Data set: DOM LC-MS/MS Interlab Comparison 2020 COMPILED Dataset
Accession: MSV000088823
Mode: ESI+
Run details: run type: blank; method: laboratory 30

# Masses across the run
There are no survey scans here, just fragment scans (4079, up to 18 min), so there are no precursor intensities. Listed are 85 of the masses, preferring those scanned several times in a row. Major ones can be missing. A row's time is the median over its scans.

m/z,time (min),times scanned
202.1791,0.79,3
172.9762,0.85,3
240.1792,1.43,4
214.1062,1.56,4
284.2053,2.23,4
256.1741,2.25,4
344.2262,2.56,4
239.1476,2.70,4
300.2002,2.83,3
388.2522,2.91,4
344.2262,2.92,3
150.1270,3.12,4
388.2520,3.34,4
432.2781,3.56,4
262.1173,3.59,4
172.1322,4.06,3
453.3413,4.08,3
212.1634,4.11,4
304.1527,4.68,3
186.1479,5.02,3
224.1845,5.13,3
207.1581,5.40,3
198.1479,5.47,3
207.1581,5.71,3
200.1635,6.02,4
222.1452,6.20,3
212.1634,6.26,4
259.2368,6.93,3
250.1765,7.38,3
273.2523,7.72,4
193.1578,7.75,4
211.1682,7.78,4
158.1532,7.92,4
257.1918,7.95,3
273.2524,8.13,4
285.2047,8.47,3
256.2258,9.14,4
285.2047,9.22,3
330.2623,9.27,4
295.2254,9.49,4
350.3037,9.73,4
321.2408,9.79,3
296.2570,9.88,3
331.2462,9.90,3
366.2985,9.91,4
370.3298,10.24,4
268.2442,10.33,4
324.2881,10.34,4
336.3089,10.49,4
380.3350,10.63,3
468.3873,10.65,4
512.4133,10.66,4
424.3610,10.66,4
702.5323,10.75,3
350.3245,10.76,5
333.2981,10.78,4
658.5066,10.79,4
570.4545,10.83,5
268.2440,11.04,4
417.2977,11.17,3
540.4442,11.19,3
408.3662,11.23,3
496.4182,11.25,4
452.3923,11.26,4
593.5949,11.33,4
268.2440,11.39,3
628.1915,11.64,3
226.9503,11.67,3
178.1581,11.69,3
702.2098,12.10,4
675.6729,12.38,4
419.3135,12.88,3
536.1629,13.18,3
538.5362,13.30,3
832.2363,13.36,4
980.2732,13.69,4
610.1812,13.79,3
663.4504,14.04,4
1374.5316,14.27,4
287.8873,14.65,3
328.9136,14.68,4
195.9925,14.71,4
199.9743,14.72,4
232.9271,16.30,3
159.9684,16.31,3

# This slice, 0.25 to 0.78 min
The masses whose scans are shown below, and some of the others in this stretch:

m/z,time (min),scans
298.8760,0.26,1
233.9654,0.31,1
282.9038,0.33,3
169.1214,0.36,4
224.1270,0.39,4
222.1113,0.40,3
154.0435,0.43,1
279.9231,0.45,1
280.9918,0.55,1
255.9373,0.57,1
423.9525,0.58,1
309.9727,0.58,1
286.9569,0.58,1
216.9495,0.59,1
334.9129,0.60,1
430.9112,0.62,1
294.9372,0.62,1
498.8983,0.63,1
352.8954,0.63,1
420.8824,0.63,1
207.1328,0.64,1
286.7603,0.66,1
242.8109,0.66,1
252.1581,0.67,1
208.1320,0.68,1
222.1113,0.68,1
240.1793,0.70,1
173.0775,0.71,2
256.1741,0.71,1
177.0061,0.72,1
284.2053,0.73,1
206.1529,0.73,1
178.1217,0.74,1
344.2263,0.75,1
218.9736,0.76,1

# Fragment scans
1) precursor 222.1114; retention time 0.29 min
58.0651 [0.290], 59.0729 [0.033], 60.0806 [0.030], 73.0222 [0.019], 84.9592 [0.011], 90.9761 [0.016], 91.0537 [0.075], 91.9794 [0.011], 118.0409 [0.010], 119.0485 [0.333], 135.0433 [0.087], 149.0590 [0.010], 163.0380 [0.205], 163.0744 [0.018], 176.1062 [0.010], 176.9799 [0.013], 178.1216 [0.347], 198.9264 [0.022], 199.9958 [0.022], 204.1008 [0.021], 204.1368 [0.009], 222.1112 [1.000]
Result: The ion is C12H16NO3+. (p = 1.00).
Chance of each structure for C12H16NO3 [M]+: C[N+](C)(C)CC(=O)c1ccc(C(=O)O)cc1 (in silico) (0.09); C[N+](C)(C)C(C(=O)O)C(=O)c1ccccc1 (in silico) (0.07); not listed (0.84)
Fragment ions: 58.0651 C3H8N+; 60.0806 C3H10N+; 91.0537 C7H7+; 119.0485 C8H7O+; 135.0433 C8H7O2+; 163.0380 C9H7O3+; 163.0744 C10H11O2+; 178.1216 C11H16NO+; 204.1008 C12H14NO2+; 222.1112 C12H16NO3+ precursor

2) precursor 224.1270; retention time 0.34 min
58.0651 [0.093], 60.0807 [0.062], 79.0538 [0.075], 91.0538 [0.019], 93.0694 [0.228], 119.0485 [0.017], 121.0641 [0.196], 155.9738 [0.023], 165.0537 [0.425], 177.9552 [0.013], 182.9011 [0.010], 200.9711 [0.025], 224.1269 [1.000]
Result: The ion is C12H18NO3+. (p = 1.00).
Chance of each structure for C12H18NO3 [M]+: tyrosine betaine, C[N+](C)(C)C(Cc1ccc(O)cc1)C(=O)O (0.10); C[N+](C)(C)CC(OC(=O)O)c1ccccc1 (in silico) (0.05); not listed (0.85)
Fragment ions: 58.0651 C3H8N+; 60.0807 C3H10N+; 79.0538 C6H7+; 91.0538 C7H7+; 93.0694 C7H9+; 119.0485 C8H7O+; 121.0641 C8H9O+; 165.0537 C9H9O3+; 224.1269 C12H18NO3+ precursor

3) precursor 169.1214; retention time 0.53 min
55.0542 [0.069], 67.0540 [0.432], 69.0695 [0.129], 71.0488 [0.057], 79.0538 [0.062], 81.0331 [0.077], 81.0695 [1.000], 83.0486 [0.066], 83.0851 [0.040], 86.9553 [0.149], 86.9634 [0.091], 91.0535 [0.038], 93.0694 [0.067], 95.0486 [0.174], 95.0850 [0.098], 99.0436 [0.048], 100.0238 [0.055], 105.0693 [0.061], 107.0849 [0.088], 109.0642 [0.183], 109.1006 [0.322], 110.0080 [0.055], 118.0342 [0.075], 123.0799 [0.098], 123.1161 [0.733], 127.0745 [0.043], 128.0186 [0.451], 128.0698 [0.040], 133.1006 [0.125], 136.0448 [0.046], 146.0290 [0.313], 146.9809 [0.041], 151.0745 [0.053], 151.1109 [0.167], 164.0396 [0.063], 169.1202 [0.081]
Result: The ion is C10H17O2+. (p = 1.00).
Fragment ions: 55.0542 C4H7+; 67.0540 C5H7+; 69.0695 C5H9+; 71.0488 C4H7O+; 79.0538 C6H7+; 81.0331 C5H5O+; 81.0695 C6H9+; 83.0486 C5H7O+; 93.0694 C7H9+; 95.0486 C6H7O+; 95.0850 C7H11+; 99.0436 C5H7O2+; 105.0693 C8H9+; 107.0849 C8H11+; 109.0642 C7H9O+; 109.1006 C8H13+; 123.0799 C8H11O+; 123.1161 C9H15+; 127.0745 C7H11O2+; 133.1006 C10H13+; 151.1109 C10H15O+; 169.1202 C10H17O2+ precursor

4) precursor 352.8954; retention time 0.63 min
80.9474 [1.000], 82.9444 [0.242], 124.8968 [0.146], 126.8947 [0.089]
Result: Likely inorganic or metal-containing ion. (p = 0.80)

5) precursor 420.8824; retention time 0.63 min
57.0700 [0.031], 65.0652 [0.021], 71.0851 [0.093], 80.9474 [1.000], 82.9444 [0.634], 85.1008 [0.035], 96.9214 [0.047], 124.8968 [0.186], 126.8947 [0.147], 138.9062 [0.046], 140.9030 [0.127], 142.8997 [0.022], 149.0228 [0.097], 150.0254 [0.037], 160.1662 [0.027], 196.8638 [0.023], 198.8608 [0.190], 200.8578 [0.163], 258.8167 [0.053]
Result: Likely inorganic or metal-containing ion. (p = 0.80)

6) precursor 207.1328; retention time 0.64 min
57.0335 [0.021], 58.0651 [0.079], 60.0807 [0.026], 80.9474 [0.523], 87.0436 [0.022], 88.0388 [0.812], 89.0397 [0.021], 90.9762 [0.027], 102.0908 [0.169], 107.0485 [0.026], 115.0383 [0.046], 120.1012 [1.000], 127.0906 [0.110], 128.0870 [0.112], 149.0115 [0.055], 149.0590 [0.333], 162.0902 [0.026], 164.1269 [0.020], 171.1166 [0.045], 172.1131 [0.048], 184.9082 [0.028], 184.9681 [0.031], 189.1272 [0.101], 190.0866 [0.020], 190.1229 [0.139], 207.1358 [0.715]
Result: Small ions: 120.1012 C5H14NO2+, 102.0908 C5H12NO+, 88.0388 C3H6NO2+, 58.0651 C3H8N+.

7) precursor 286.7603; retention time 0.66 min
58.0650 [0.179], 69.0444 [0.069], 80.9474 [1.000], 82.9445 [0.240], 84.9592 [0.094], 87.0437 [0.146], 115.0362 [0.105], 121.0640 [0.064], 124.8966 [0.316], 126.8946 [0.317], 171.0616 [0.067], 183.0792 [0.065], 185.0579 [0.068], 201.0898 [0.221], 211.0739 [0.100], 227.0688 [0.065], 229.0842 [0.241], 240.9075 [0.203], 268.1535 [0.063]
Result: Small ions: 69.0444 C3H5N2+, 58.0650 C3H8N+.

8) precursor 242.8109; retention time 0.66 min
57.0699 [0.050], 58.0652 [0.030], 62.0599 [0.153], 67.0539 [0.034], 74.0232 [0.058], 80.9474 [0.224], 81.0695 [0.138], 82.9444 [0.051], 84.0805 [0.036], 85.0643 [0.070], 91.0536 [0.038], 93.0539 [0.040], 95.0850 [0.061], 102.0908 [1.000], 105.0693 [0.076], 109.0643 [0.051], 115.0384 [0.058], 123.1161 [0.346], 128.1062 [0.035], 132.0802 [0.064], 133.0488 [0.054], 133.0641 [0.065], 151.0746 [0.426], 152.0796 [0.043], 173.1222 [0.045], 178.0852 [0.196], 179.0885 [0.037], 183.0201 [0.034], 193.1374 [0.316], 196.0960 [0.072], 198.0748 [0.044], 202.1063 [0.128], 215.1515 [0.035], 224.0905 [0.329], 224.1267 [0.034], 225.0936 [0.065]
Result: Unassigned.

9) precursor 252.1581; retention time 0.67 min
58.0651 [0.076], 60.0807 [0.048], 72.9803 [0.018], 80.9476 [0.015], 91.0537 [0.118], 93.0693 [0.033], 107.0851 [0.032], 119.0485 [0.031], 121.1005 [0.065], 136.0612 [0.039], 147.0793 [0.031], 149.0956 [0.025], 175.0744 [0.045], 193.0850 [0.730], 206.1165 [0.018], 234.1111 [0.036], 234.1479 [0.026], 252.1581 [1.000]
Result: C14H22NO3+; most likely C14H22NO3 as [M]+. No structure assigned. (p = 0.86).
Chance of each structure for C14H22NO3 [M]+: C[N+](C)(C)CCOC(=O)C(O)Cc1ccccc1 (in silico) (0.14); not listed (0.86)
Fragment ions: 58.0651 C3H8N+; 60.0807 C3H10N+; 91.0537 C7H7+; 93.0693 C7H9+; 107.0851 C8H11+; 119.0485 C8H7O+; 121.1005 C9H13+; 147.0793 C10H11O+; 175.0744 C11H11O2+; 193.0850 C11H13O3+; 252.1581 C14H22NO3+ precursor

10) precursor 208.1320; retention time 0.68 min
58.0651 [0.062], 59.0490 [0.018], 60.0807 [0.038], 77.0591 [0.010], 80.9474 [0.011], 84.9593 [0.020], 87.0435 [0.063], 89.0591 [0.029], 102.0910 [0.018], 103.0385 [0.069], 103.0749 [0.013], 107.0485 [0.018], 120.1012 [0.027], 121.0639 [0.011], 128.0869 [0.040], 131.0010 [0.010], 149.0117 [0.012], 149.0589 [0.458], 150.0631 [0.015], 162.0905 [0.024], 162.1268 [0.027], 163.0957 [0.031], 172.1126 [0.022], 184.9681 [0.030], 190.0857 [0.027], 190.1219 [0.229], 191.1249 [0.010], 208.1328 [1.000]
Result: The ion is C12H18NO2+. (p = 0.97).
Fragment ions: 58.0651 C3H8N+; 60.0807 C3H10N+; 87.0435 C4H7O2+; 107.0485 C7H7O+; 120.1012 C5H14NO2+; 149.0589 C9H9O2+; 162.0905 C10H12NO+; 162.1268 C11H16N+; 190.1219 C12H16NO+; 208.1328 C12H18NO2+ precursor

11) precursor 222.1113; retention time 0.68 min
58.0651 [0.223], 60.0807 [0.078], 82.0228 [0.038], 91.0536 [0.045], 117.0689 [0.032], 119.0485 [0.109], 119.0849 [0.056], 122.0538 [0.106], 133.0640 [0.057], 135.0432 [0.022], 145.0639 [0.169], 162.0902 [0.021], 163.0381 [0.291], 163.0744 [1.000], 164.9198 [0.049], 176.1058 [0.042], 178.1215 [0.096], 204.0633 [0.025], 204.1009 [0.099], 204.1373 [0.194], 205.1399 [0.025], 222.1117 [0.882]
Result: The ion is C12H16NO3+. (p = 0.99).
Fragment ions: 58.0651 C3H8N+; 60.0807 C3H10N+; 91.0536 C7H7+; 119.0485 C8H7O+; 119.0849 C9H11+; 133.0640 C9H9O+; 145.0639 C10H9O+; 163.0381 C9H7O3+; 163.0744 C10H11O2+; 176.1058 C11H14NO+; 178.1215 C11H16NO+; 204.1009 C12H14NO2+; 222.1117 C12H16NO3+ precursor

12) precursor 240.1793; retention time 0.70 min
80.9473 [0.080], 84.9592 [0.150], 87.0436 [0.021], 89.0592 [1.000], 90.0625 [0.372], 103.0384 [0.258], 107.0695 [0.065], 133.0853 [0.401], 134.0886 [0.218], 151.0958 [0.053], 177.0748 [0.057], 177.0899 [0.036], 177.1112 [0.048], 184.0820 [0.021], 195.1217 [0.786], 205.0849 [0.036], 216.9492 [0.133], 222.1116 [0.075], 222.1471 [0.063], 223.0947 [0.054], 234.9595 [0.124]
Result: Tentatively 3,6,9,12-Tetraoxatetradecan-1-ol, CCOCCOCCOCCOCCO (C10H22O5, [M+NH4]+). The call may need more than this one scan. (p = 0.50).
Chance of each structure for C10H22O5 [M+NH4]+: 3,6,9,12-Tetraoxatetradecan-1-ol, CCOCCOCCOCCOCCO (0.50); not listed (0.50)
Fragment ions: 89.0592 C4H9O2+; 103.0384 C4H7O3+; 107.0695 C4H11O3+; 151.0958 C6H15O4+; 177.1112 C8H17O4+; 195.1217 C8H19O5+

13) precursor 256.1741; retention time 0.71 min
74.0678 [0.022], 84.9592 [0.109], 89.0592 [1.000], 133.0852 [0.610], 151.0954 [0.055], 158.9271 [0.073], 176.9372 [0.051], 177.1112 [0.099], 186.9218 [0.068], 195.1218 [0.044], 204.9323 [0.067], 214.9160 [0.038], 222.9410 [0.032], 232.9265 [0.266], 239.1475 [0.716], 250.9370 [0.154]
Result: [M+NH4]+ of C10H22O6; probably pentaethylene glycol, OCCOCCOCCOCCOCCO or a near isomer. (p = 0.78). Class: Organooxygen compounds.
Chance of each structure for C10H22O6 [M+NH4]+: pentaethylene glycol, OCCOCCOCCOCCOCCO (0.41); not listed (0.59)
Fragment ions: 89.0592 C4H9O2+; 133.0852 C6H13O3+; 151.0954 C6H15O4+; 177.1112 C8H17O4+; 195.1218 C8H19O5+; 239.1475 C10H23O6+

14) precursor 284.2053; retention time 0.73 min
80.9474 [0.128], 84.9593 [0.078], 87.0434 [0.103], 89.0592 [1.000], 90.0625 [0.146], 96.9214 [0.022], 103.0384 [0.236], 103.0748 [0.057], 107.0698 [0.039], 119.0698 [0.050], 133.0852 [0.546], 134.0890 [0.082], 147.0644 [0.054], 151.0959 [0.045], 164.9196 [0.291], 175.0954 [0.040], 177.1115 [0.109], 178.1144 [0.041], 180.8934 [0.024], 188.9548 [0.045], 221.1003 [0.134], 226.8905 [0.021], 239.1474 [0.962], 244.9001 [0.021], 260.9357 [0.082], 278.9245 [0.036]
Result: C12H30NO6+; most likely C12H26O6 as [M+NH4]+. No structure assigned. (p = 0.84). Class: Organooxygen compounds.
Chance of each structure for C12H26O6 [M+NH4]+: 3,6,9,12,15-Pentaoxaheptadecan-1-ol, CCOCCOCCOCCOCCOCCO (0.16); not listed (0.84)
Fragment ions: 87.0434 C4H7O2+; 89.0592 C4H9O2+; 103.0384 C4H7O3+; 103.0748 C5H11O2+; 119.0698 C5H11O3+; 133.0852 C6H13O3+; 147.0644 C6H11O4+; 151.0959 C6H15O4+; 239.1474 C10H23O6+

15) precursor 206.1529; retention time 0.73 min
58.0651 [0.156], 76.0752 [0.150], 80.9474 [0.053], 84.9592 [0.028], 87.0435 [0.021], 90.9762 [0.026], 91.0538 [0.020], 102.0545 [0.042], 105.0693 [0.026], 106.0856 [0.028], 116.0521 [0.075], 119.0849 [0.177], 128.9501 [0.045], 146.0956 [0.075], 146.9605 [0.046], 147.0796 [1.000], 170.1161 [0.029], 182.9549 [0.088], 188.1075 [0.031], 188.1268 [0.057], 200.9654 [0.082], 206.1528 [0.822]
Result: C13H20NO+; most likely C13H19NO as [M+H]+. No structure assigned. (p = 0.86).
Chance of each structure for C13H19NO [M+H]+: CCCNC1CCc2c(O)cccc2C1 (0.20); not listed (0.80)
Fragment ions: 58.0651 C3H8N+; 76.0752 C3H10NO+; 119.0849 C9H11+; 146.0956 C10H12N+; 147.0796 C10H11O+; 206.1528 C13H20NO+ precursor

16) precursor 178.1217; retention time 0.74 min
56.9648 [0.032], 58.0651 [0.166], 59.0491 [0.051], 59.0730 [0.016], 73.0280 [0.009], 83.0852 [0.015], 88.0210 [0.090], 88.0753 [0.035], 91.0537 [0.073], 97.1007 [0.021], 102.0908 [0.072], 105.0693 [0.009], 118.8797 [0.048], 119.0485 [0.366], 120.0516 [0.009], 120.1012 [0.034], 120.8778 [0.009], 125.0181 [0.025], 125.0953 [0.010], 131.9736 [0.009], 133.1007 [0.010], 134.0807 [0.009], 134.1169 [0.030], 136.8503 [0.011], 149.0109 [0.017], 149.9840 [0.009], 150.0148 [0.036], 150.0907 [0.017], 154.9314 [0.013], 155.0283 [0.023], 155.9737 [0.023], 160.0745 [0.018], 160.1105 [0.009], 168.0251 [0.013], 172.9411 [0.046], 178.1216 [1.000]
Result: C11H16NO+; most likely C11H15NO as [M+H]+. No structure assigned. (p = 0.92).
Fragment ions: 58.0651 C3H8N+; 59.0491 C3H7O+; 83.0852 C6H11+; 88.0753 C4H10NO+; 91.0537 C7H7+; 97.1007 C7H13+; 102.0908 C5H12NO+; 119.0485 C8H7O+; 150.0907 C9H12NO+; 178.1216 C11H16NO+ precursor

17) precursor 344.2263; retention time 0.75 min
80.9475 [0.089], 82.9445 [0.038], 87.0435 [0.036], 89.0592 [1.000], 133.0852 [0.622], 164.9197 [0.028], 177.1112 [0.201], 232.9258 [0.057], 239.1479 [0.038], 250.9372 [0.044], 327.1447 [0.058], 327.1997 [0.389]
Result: [M+NH4]+ of C14H30O8: heptaethylene glycol, OCCOCCOCCOCCOCCOCCOCCO. (p = 0.94). Class: Organooxygen compounds.
Chance of each structure for C14H30O8 [M+NH4]+: heptaethylene glycol, OCCOCCOCCOCCOCCOCCOCCO (0.94); not listed (0.06)
Fragment ions: 89.0592 C4H9O2+ (piece *CCOCCO); 133.0852 C6H13O3+ (piece *CCOCCOCCO); 177.1112 C8H17O4+ (piece *CCOCCOCCOCCO); 327.1997 C14H31O8+

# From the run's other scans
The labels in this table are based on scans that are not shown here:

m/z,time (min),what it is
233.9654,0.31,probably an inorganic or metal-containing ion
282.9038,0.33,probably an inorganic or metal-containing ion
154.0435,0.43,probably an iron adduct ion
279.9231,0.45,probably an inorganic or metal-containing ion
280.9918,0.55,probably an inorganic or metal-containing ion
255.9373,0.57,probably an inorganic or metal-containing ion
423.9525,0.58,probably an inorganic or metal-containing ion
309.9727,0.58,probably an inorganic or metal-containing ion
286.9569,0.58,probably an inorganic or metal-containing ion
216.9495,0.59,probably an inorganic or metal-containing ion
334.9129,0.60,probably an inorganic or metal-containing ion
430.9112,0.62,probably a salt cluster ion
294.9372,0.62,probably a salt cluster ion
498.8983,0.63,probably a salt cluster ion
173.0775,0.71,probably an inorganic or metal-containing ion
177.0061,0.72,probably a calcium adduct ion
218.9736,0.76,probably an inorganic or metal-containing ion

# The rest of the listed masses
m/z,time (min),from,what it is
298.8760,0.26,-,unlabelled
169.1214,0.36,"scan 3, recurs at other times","C10H17O2+ (perhaps background, or a peak's tail)"
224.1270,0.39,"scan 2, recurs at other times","C12H18NO3+ (perhaps background, or a peak's tail)"
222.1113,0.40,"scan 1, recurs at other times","C12H16NO3+ (perhaps background, or a peak's tail)"
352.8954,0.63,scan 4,probably an inorganic or metal-containing ion
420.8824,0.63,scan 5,probably an inorganic or metal-containing ion
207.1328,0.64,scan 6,unlabelled
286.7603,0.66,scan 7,unlabelled
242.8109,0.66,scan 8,unlabelled
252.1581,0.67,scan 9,probably C14H22NO3 [M]+
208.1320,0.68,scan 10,C12H18NO2+
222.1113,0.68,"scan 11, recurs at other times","C12H16NO3+ (perhaps background, or a peak's tail)"
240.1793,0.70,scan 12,"tentatively 3,6,9,12-Tetraoxatetradecan-1-ol, C10H22O5 [M+NH4]+, usually a lab contaminant"
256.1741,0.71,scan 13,"likely pentaethylene glycol or an isomer, C10H22O6 [M+NH4]+, usually a lab contaminant"
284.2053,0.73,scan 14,probably C12H26O6 [M+NH4]+
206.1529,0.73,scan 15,probably C13H19NO [M+H]+
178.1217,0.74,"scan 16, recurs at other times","probably C11H15NO [M+H]+ (perhaps background, or a peak's tail)"
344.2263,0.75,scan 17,"heptaethylene glycol, C14H30O8 [M+NH4]+, usually a lab contaminant"